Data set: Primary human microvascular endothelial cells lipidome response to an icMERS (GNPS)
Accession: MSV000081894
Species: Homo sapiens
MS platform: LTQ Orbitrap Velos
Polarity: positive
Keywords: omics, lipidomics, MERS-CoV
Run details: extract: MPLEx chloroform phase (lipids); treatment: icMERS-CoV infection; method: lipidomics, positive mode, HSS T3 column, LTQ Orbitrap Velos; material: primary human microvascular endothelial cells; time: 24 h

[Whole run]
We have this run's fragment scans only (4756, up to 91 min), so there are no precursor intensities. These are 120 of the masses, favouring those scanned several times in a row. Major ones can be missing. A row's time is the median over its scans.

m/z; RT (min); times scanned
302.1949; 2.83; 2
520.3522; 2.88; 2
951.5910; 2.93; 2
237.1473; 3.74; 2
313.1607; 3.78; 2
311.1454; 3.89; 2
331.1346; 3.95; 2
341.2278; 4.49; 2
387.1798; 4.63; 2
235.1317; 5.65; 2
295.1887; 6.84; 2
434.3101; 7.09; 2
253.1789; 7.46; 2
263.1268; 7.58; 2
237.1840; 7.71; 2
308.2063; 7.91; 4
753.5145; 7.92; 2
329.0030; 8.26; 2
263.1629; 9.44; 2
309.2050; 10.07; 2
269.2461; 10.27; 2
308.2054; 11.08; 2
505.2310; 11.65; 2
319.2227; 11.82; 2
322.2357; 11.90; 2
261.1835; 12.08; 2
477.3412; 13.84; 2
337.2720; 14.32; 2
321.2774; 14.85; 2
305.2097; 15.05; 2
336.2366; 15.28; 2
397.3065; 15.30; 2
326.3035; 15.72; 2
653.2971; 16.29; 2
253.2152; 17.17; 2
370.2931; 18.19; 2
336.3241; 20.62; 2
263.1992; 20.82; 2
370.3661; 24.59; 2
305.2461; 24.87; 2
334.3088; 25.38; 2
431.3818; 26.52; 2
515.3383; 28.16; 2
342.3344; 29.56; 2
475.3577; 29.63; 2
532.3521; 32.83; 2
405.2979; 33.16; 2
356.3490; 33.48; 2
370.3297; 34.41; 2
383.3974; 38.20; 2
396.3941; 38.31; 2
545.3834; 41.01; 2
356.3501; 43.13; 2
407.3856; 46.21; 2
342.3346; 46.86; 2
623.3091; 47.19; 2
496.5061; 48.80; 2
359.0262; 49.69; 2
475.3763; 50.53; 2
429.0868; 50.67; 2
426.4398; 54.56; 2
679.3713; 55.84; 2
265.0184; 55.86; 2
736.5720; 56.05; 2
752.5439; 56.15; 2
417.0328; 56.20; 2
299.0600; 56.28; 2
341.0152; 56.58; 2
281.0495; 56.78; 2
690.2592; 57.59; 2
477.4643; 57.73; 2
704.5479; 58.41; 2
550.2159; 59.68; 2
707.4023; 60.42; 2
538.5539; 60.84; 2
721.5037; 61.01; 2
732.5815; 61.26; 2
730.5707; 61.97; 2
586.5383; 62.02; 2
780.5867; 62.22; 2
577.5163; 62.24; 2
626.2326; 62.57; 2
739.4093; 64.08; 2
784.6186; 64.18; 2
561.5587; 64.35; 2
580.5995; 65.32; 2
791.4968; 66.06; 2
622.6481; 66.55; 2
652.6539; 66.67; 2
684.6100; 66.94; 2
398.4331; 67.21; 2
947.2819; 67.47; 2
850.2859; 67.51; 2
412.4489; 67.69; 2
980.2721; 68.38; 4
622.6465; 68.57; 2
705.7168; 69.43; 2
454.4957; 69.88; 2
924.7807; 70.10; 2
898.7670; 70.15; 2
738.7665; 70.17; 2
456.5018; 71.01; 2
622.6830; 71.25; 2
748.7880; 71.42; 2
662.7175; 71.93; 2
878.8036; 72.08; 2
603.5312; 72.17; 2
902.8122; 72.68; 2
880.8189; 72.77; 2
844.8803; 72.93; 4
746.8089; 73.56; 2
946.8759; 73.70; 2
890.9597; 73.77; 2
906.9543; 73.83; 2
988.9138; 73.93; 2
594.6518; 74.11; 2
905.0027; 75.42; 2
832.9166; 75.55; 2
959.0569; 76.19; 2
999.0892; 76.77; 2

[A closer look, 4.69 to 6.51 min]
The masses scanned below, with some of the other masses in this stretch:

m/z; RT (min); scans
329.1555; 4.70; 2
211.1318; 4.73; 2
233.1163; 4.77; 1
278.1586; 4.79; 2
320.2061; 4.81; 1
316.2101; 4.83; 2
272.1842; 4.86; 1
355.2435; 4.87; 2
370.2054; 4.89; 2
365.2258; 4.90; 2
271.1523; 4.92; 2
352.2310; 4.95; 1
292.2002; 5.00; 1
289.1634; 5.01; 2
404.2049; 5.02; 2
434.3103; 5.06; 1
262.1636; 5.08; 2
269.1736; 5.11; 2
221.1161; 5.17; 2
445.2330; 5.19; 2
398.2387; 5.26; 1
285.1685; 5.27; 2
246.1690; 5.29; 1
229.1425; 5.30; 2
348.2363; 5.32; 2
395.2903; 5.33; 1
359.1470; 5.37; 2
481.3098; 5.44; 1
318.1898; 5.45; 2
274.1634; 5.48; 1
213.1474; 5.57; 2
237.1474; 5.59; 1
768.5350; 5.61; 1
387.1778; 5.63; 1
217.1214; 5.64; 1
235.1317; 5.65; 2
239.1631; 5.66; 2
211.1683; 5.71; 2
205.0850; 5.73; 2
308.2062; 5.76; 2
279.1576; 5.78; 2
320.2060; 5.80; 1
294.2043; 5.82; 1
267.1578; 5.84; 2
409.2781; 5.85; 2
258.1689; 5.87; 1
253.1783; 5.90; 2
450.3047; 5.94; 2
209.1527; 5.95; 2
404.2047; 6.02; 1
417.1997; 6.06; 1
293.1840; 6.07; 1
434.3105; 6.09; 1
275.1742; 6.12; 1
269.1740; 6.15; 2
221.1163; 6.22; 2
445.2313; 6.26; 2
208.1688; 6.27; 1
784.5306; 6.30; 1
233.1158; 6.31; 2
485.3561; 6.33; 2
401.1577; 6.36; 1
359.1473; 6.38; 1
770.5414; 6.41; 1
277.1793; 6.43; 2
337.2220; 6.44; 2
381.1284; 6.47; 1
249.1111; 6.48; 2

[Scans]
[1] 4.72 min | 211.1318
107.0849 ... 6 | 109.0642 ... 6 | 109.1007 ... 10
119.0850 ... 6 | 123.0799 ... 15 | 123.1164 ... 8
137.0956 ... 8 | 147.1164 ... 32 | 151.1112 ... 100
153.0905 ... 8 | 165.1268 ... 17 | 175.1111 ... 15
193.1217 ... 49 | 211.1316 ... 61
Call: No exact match. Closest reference: Methyl jasmonate, CCC=CCC1C(=O)CCC1CC(=O)OC ([M+H]+ 225.1485), shifted by -14.0157 (-CH2). (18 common, 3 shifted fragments) So [M+H]+ of C12H18O3. The link is tentative.
Assigned peaks: m/z 107.0849 C8H11+; m/z 109.0642 C7H9O+; m/z 109.1007 C8H13+; m/z 119.0850 C9H11+ loss of C3H8O3; m/z 123.0799 C8H11O+ loss of C4H8O2; m/z 123.1164 C9H15+ loss of C3H4O3; m/z 137.0956 C9H13O+ loss of C3H6O2; m/z 147.1164 C11H15+ loss of CH2O2 + H2O; m/z 151.1112 C10H15O+ loss of C2H4O2; m/z 165.1268 C11H17O+ loss of CH2O2; m/z 175.1111 C12H15O+ loss of 2 H2O; m/z 193.1217 C12H17O2+ loss of H2O; m/z 211.1316 precursor

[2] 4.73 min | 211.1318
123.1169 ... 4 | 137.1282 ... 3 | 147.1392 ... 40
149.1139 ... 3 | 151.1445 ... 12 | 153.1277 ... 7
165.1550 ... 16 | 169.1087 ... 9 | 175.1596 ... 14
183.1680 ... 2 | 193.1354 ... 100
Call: The ion is C12H19O3+. This scan alone may not settle the call. Much of the strong signal is not assigned to this ion.

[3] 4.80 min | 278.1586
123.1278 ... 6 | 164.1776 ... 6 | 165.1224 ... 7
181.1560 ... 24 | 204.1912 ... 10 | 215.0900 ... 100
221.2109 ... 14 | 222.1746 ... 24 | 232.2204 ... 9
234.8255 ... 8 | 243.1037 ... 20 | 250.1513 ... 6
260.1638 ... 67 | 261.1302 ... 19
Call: Best ion formula, uncertain: C12H24NO6+.

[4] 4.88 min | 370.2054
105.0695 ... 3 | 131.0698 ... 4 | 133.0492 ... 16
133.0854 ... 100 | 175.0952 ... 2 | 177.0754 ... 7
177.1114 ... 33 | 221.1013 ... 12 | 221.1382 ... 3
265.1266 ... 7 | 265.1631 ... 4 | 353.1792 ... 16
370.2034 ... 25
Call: Level 4: C15H28O9 | [M+NH4]+.
Assigned peaks: m/z 133.0492 C5H9O4+; m/z 133.0854 C6H13O3+; m/z 177.0754 C7H13O5+; m/z 177.1114 C8H17O4+; m/z 221.1013 C9H17O6+; m/z 265.1266 C11H21O7+; m/z 353.1792 C15H29O9+ loss of NH3; m/z 370.2034 precursor

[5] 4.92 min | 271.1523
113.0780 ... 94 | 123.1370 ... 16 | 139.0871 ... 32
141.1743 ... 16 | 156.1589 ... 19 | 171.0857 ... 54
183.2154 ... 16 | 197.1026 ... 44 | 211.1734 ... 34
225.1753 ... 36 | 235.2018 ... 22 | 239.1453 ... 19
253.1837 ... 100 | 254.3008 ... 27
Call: Best ion formula, uncertain: C14H23O5+. This scan alone may not settle the call. Much of the strong signal is not assigned to this ion.

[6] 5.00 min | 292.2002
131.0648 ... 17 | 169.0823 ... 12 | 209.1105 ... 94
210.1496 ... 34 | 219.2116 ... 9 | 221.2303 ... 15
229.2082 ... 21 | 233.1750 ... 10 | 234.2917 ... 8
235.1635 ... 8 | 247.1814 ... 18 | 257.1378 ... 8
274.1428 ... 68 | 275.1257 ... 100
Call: Best ion formula, uncertain: C16H26N3O2+. This scan alone may not settle the call.

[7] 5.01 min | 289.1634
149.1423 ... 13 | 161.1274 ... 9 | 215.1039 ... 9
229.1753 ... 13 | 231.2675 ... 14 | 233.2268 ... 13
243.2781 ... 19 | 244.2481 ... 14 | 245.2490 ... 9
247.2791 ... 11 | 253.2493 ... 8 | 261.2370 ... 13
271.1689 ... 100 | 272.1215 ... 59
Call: Best ion formula, uncertain: C14H25O6+. Another ion of the same compound would help confirm this. Much of the strong signal is not assigned to this ion.

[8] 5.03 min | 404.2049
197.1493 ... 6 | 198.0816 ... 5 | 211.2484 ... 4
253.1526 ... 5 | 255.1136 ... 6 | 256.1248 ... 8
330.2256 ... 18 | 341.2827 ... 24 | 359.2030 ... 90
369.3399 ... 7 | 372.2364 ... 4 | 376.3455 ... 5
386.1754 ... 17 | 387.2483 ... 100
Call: Best ion formula, uncertain: C22H30NO6+. This scan alone may not settle the call. Much of the strong signal is not assigned to this ion.

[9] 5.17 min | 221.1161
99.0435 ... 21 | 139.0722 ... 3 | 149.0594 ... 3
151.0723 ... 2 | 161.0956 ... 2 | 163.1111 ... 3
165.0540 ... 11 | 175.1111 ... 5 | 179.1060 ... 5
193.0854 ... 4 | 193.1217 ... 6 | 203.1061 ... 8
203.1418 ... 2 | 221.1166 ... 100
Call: The ion is C13H17O3+. Estimated probability 1.00.
Assigned peaks: m/z 99.0435 C5H7O2+; m/z 149.0594 C9H9O2+ loss of C4H8O; m/z 161.0956 C11H13O+ loss of C2H4O2; m/z 163.1111 C11H15O+ loss of C2H2O2; m/z 165.0540 C9H9O3+ loss of C4H8; m/z 175.1111 C12H15O+ loss of CH2O2; m/z 179.1060 C11H15O2+ loss of C2H2O; m/z 193.0854 C11H13O3+ loss of C2H4; m/z 193.1217 C12H17O2+ loss of CO; m/z 203.1061 C13H15O2+ loss of H2O; m/z 221.1166 precursor

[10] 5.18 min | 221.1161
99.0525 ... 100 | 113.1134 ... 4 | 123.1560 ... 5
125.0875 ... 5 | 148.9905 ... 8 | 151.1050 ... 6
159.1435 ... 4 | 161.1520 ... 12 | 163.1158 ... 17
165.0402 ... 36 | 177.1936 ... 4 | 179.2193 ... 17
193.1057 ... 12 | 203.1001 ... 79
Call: The ion is C13H17O3+. This scan alone may not settle the call. Much of the strong signal is not assigned to this ion.

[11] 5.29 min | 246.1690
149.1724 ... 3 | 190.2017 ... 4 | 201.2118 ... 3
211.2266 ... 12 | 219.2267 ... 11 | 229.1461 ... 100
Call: Best ion formula, uncertain: C12H24NO4+.

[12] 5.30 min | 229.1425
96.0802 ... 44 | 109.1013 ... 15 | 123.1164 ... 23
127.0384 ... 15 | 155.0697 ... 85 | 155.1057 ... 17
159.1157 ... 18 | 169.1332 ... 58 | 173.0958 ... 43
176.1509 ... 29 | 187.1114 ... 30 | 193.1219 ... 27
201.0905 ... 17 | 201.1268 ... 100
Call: Best ion formula, uncertain: C12H21O4+. Another ion of the same compound would help confirm this.

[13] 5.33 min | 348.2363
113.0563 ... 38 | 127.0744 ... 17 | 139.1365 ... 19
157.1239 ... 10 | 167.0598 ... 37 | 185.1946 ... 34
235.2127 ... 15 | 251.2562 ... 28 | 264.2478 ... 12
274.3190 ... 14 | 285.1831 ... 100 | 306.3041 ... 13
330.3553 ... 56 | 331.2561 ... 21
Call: Best ion formula, uncertain: C17H34NO6+. This scan alone may not settle the call. Much of the strong signal is not assigned to this ion.

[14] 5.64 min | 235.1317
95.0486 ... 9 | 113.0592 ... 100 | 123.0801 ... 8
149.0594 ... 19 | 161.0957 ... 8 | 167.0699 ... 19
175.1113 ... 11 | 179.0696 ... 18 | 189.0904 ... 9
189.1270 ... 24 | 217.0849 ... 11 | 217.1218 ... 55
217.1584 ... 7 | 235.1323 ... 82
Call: The ion is C14H19O3+. Estimated probability 1.00.
Assigned peaks: m/z 95.0486 C6H7O+; m/z 113.0592 C6H9O2+; m/z 123.0801 C8H11O+; m/z 149.0594 C9H9O2+ loss of C5H10O; m/z 161.0957 C11H13O+ loss of C3H6O2; m/z 167.0699 C9H11O3+ loss of C5H8; m/z 175.1113 C12H15O+ loss of C2H4O2; m/z 179.0696 C10H11O3+ loss of C4H8; m/z 189.0904 C12H13O2+ loss of C2H6O; m/z 189.1270 C13H17O+ loss of CH2O2; m/z 217.1218 C14H17O2+ loss of H2O; m/z 235.1323 precursor

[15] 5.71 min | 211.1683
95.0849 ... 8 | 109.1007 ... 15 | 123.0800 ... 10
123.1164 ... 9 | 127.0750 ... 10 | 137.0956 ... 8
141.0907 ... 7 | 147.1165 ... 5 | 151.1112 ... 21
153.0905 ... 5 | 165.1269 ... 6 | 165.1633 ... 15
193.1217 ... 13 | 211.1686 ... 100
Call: The ion is C13H23O2+. Estimated probability 1.00.
Assigned peaks: m/z 95.0849 C7H11+; m/z 109.1007 C8H13+; m/z 123.0800 C8H11O+ loss of C5H12O; m/z 123.1164 C9H15+ loss of C4H8O2; m/z 127.0750 C7H11O2+ loss of C6H12; m/z 137.0956 C9H13O+ loss of C4H10O; m/z 141.0907 C8H13O2+ loss of C5H10; m/z 147.1165 C11H15+; m/z 151.1112 C10H15O+ loss of C3H8O; m/z 153.0905 C9H13O2+ loss of C4H10; m/z 165.1269 C11H17O+ loss of C2H6O; m/z 165.1633 C12H21+ loss of CH2O2; m/z 211.1686 precursor

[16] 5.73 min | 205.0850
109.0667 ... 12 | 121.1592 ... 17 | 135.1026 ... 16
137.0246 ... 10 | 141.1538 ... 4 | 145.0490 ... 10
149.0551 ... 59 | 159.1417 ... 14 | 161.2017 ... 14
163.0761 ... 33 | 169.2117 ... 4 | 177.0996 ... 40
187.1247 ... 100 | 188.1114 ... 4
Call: Best ion formula, uncertain: C12H13O3+. This scan alone may not settle the call. Much of the strong signal is not assigned to this ion.

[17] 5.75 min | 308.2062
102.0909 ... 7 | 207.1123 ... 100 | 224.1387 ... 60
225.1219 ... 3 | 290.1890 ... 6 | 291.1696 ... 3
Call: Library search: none. No confident formula. By mass alone: 102.0909 C5H12NO+.

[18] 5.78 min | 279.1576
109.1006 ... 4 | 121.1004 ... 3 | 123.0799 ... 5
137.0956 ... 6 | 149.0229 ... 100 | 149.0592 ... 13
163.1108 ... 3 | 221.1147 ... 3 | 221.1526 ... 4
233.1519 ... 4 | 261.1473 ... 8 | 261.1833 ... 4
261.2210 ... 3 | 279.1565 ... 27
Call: The ion is C16H23O4+. Estimated probability 1.00.
Assigned peaks: m/z 109.1006 C8H13+; m/z 123.0799 C8H11O+; m/z 137.0956 C9H13O+; m/z 149.0229 C8H5O3+; m/z 149.0592 C9H9O2+; m/z 233.1519 C15H21O2+ loss of CH2O2; m/z 261.1473 C16H21O3+ loss of H2O; m/z 279.1565 precursor

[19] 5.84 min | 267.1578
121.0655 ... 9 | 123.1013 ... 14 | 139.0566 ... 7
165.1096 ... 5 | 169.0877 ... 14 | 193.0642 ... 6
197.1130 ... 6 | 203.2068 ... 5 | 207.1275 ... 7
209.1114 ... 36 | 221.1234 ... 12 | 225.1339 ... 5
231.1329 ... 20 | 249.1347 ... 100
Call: The ion is C15H23O4+. This scan alone may not settle the call. Much of the strong signal is not assigned to this ion.

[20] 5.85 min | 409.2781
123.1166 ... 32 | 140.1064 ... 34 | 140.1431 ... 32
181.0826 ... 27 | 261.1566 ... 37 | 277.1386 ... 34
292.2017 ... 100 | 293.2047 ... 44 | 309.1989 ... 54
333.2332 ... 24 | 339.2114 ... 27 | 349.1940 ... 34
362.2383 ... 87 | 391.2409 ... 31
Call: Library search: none. No confident formula. By mass alone: 140.1431 C9H18N+, 140.1064 C8H14NO+, 123.1166 C9H15+.

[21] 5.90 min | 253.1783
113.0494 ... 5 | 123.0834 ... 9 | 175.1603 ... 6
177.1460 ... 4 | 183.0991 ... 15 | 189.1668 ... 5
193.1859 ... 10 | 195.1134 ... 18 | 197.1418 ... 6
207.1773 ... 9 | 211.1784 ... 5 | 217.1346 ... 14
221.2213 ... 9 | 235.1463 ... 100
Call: The ion is C15H25O3+. This scan alone may not settle the call. Much of the strong signal is not assigned to this ion.

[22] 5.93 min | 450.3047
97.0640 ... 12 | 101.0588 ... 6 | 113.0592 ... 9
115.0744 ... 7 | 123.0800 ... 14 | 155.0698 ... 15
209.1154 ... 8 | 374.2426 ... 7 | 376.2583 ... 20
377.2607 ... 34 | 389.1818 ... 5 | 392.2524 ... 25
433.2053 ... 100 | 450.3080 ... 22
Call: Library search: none. No confident formula. By mass alone: 155.0698 C8H11O3+, 123.0800 C8H11O+, 113.0592 C6H9O2+.

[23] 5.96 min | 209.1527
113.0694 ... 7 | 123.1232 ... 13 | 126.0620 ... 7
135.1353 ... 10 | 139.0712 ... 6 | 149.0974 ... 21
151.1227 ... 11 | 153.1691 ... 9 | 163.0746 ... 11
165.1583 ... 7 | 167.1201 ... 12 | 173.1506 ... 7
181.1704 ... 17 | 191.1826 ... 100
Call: The ion is C13H21O2+. This scan alone may not settle the call. Much of the strong signal is not assigned to this ion.

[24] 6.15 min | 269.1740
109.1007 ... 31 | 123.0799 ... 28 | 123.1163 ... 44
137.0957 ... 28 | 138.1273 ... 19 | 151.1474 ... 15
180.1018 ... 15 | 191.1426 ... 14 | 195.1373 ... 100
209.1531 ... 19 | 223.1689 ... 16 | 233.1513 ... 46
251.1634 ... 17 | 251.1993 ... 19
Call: C15H25O4+; most likely C15H24O4 as [M+H]+. No structure assigned. Estimated probability 0.73.
Assigned peaks: m/z 109.1007 C8H13+; m/z 123.0799 C8H11O+; m/z 123.1163 C9H15+; m/z 137.0957 C9H13O+; m/z 151.1474 C11H19+; m/z 191.1426 C13H19O+ loss of C2H6O3; m/z 195.1373 C12H19O2+ loss of C3H6O2; m/z 209.1531 C13H21O2+ loss of C2H4O2; m/z 223.1689 C14H23O2+ loss of CH2O2; m/z 251.1634 C15H23O3+ loss of H2O

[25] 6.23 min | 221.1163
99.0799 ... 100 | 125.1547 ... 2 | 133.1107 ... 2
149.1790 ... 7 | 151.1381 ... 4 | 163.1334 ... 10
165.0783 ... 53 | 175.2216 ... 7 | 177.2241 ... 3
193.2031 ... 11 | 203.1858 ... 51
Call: C13H17O3+; most likely C13H16O3 as [M+H]+. No structure assigned.

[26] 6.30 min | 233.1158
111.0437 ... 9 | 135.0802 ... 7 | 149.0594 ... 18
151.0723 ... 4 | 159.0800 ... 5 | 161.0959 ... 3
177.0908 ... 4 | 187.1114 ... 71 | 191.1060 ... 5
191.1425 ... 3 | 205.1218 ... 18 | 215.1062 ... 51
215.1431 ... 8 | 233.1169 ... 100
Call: C14H17O3+; most likely C14H16O3 as [M+H]+. No structure assigned. Estimated probability 0.70.
Assigned peaks: m/z 111.0437 C6H7O2+; m/z 135.0802 C9H11O+ loss of C5H6O2; m/z 149.0594 C9H9O2+ loss of C5H8O; m/z 159.0800 C11H11O+ loss of C3H6O2; m/z 161.0959 C11H13O+ loss of C3H4O2; m/z 177.0908 C11H13O2+ loss of C3H4O; m/z 187.1114 C13H15O+ loss of CH2O2; m/z 191.1060 C12H15O2+ loss of C2H2O; m/z 205.1218 C13H17O2+ loss of CO; m/z 215.1062 C14H15O2+ loss of H2O; m/z 233.1169 precursor

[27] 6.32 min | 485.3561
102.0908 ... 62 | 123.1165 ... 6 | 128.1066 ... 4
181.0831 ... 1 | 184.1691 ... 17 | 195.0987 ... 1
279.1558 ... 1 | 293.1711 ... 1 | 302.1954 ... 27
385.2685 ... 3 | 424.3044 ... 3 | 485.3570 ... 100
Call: C26H49N2O6+; most likely C26H48N2O6 as [M+H]+. No structure assigned. Estimated probability 0.95.
Ranked candidates for C26H48N2O6 [M+H]+: CC1(C)CC(OC(=O)CCC(=O)OC2CC(C)(C)N(CCO)C(C)(C)C2)CC(C)(C)N1CCO, p=0.49; CCON1C(C)(C)CC(OC(=O)CCC(=O)OC2CC(C)(C)N(OCC)C(C)(C)C2)CC1(C)C, p=0.08; none of these, p=0.43
Assigned peaks: m/z 102.0908 C5H12NO+; m/z 123.1165 C9H15+; m/z 128.1066 C7H14NO+; m/z 184.1691 C11H22NO+; m/z 302.1954 C15H28NO5+; m/z 385.2685 C20H37N2O5+; m/z 424.3044 C24H42NO5+ loss of C2H7NO; m/z 485.3570 precursor

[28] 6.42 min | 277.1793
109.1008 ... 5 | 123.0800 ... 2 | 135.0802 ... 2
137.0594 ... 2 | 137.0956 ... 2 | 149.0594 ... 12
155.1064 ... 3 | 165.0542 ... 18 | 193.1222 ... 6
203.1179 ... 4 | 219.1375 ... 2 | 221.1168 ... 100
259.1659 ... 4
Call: C17H25O3+; most likely C17H24O3 as [M+H]+. No structure assigned. Estimated probability 0.79.
Assigned peaks: m/z 109.1008 C8H13+; m/z 149.0594 C9H9O2+; m/z 165.0542 C9H9O3+; m/z 193.1222 C12H17O2+ loss of C5H8O; m/z 221.1168 C13H17O3+ loss of C4H8

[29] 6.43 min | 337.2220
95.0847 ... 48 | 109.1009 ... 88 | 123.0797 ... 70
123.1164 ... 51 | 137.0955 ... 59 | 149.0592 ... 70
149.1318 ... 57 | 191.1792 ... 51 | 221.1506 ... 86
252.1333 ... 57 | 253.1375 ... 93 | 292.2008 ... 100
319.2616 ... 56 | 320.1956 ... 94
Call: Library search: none. No confident formula. Neutral losses: NH3 to 320.1956, CH3NO to 292.2008. By mass alone: 137.0955 C9H13O+, 123.1164 C9H15+, 123.0797 C8H11O+, 109.1009 C8H13+, 95.0847 C7H11+.

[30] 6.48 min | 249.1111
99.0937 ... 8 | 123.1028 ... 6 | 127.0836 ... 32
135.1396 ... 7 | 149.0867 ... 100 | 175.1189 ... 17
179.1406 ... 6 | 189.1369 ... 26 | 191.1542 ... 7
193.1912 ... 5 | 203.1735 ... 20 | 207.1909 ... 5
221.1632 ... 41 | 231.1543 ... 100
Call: The ion is C14H17O4+. This scan alone may not settle the call. Much of the strong signal is not assigned to this ion.

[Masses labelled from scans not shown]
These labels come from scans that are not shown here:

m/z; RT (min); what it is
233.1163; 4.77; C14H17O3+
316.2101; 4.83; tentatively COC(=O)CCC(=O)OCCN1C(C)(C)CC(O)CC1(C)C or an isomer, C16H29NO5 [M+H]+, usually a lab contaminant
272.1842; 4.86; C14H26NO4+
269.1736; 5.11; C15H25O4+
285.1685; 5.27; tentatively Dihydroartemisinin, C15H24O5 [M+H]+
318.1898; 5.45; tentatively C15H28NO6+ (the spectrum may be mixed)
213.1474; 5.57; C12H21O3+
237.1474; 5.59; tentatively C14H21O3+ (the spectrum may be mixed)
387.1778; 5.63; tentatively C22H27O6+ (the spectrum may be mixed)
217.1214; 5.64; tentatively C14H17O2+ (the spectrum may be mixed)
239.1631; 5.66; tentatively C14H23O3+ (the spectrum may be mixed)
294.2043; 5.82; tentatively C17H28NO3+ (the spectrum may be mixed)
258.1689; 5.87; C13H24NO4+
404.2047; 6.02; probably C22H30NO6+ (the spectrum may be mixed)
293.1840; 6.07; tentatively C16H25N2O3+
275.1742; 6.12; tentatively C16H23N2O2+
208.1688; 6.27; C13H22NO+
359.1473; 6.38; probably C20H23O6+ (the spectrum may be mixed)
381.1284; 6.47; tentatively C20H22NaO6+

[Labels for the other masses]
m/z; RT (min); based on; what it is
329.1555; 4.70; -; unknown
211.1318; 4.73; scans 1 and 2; probably C12H18O3 [M+H]+
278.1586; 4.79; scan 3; tentatively C12H24NO6+
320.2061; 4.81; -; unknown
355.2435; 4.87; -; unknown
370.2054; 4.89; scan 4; probably C15H28O9 [M+NH4]+
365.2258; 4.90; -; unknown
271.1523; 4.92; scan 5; tentatively C14H23O5+ (the spectrum may be mixed)
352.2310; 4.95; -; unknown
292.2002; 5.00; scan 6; tentatively C16H26N3O2+
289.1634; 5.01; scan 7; tentatively C14H25O6+ (the spectrum may be mixed)
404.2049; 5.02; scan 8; tentatively C22H30NO6+ (the spectrum may be mixed)
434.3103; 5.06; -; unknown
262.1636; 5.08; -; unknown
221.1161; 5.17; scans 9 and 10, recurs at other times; C13H17O3+ (perhaps background, or a peak's tail)
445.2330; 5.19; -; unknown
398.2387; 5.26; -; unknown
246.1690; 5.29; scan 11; tentatively C12H24NO4+
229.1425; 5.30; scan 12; tentatively C12H21O4+
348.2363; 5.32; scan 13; tentatively C17H34NO6+ (the spectrum may be mixed)
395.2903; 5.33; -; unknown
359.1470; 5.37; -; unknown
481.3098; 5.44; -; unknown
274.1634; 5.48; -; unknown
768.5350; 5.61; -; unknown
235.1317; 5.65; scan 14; C14H19O3+
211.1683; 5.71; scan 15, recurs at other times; C13H23O2+ (perhaps background, or a peak's tail)
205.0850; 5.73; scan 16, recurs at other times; tentatively C12H13O3+ (the spectrum may be mixed) (perhaps background, or a peak's tail)
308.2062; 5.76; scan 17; unknown
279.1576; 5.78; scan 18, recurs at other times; C16H23O4+ (perhaps background, or a peak's tail)
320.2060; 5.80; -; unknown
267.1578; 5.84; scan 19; probably C15H23O4+ (the spectrum may be mixed)
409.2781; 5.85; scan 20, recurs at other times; unknown (perhaps background, or a peak's tail)
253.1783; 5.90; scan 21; probably C15H25O3+ (the spectrum may be mixed)
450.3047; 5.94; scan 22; unknown
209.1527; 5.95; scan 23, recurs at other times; probably C13H21O2+ (the spectrum may be mixed) (perhaps background, or a peak's tail)
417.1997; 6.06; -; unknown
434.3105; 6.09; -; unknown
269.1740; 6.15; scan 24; probably C15H24O4 [M+H]+
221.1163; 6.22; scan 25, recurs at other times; probably C13H16O3 [M+H]+ (perhaps background, or a peak's tail)
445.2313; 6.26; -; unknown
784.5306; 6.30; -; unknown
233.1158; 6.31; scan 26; probably C14H16O3 [M+H]+
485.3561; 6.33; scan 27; probably C26H48N2O6 [M+H]+
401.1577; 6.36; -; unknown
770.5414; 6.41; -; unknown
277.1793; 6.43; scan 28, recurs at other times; probably C17H24O3 [M+H]+ (perhaps background, or a peak's tail)
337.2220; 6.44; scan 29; unknown
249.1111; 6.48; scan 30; probably C14H17O4+ (the spectrum may be mixed)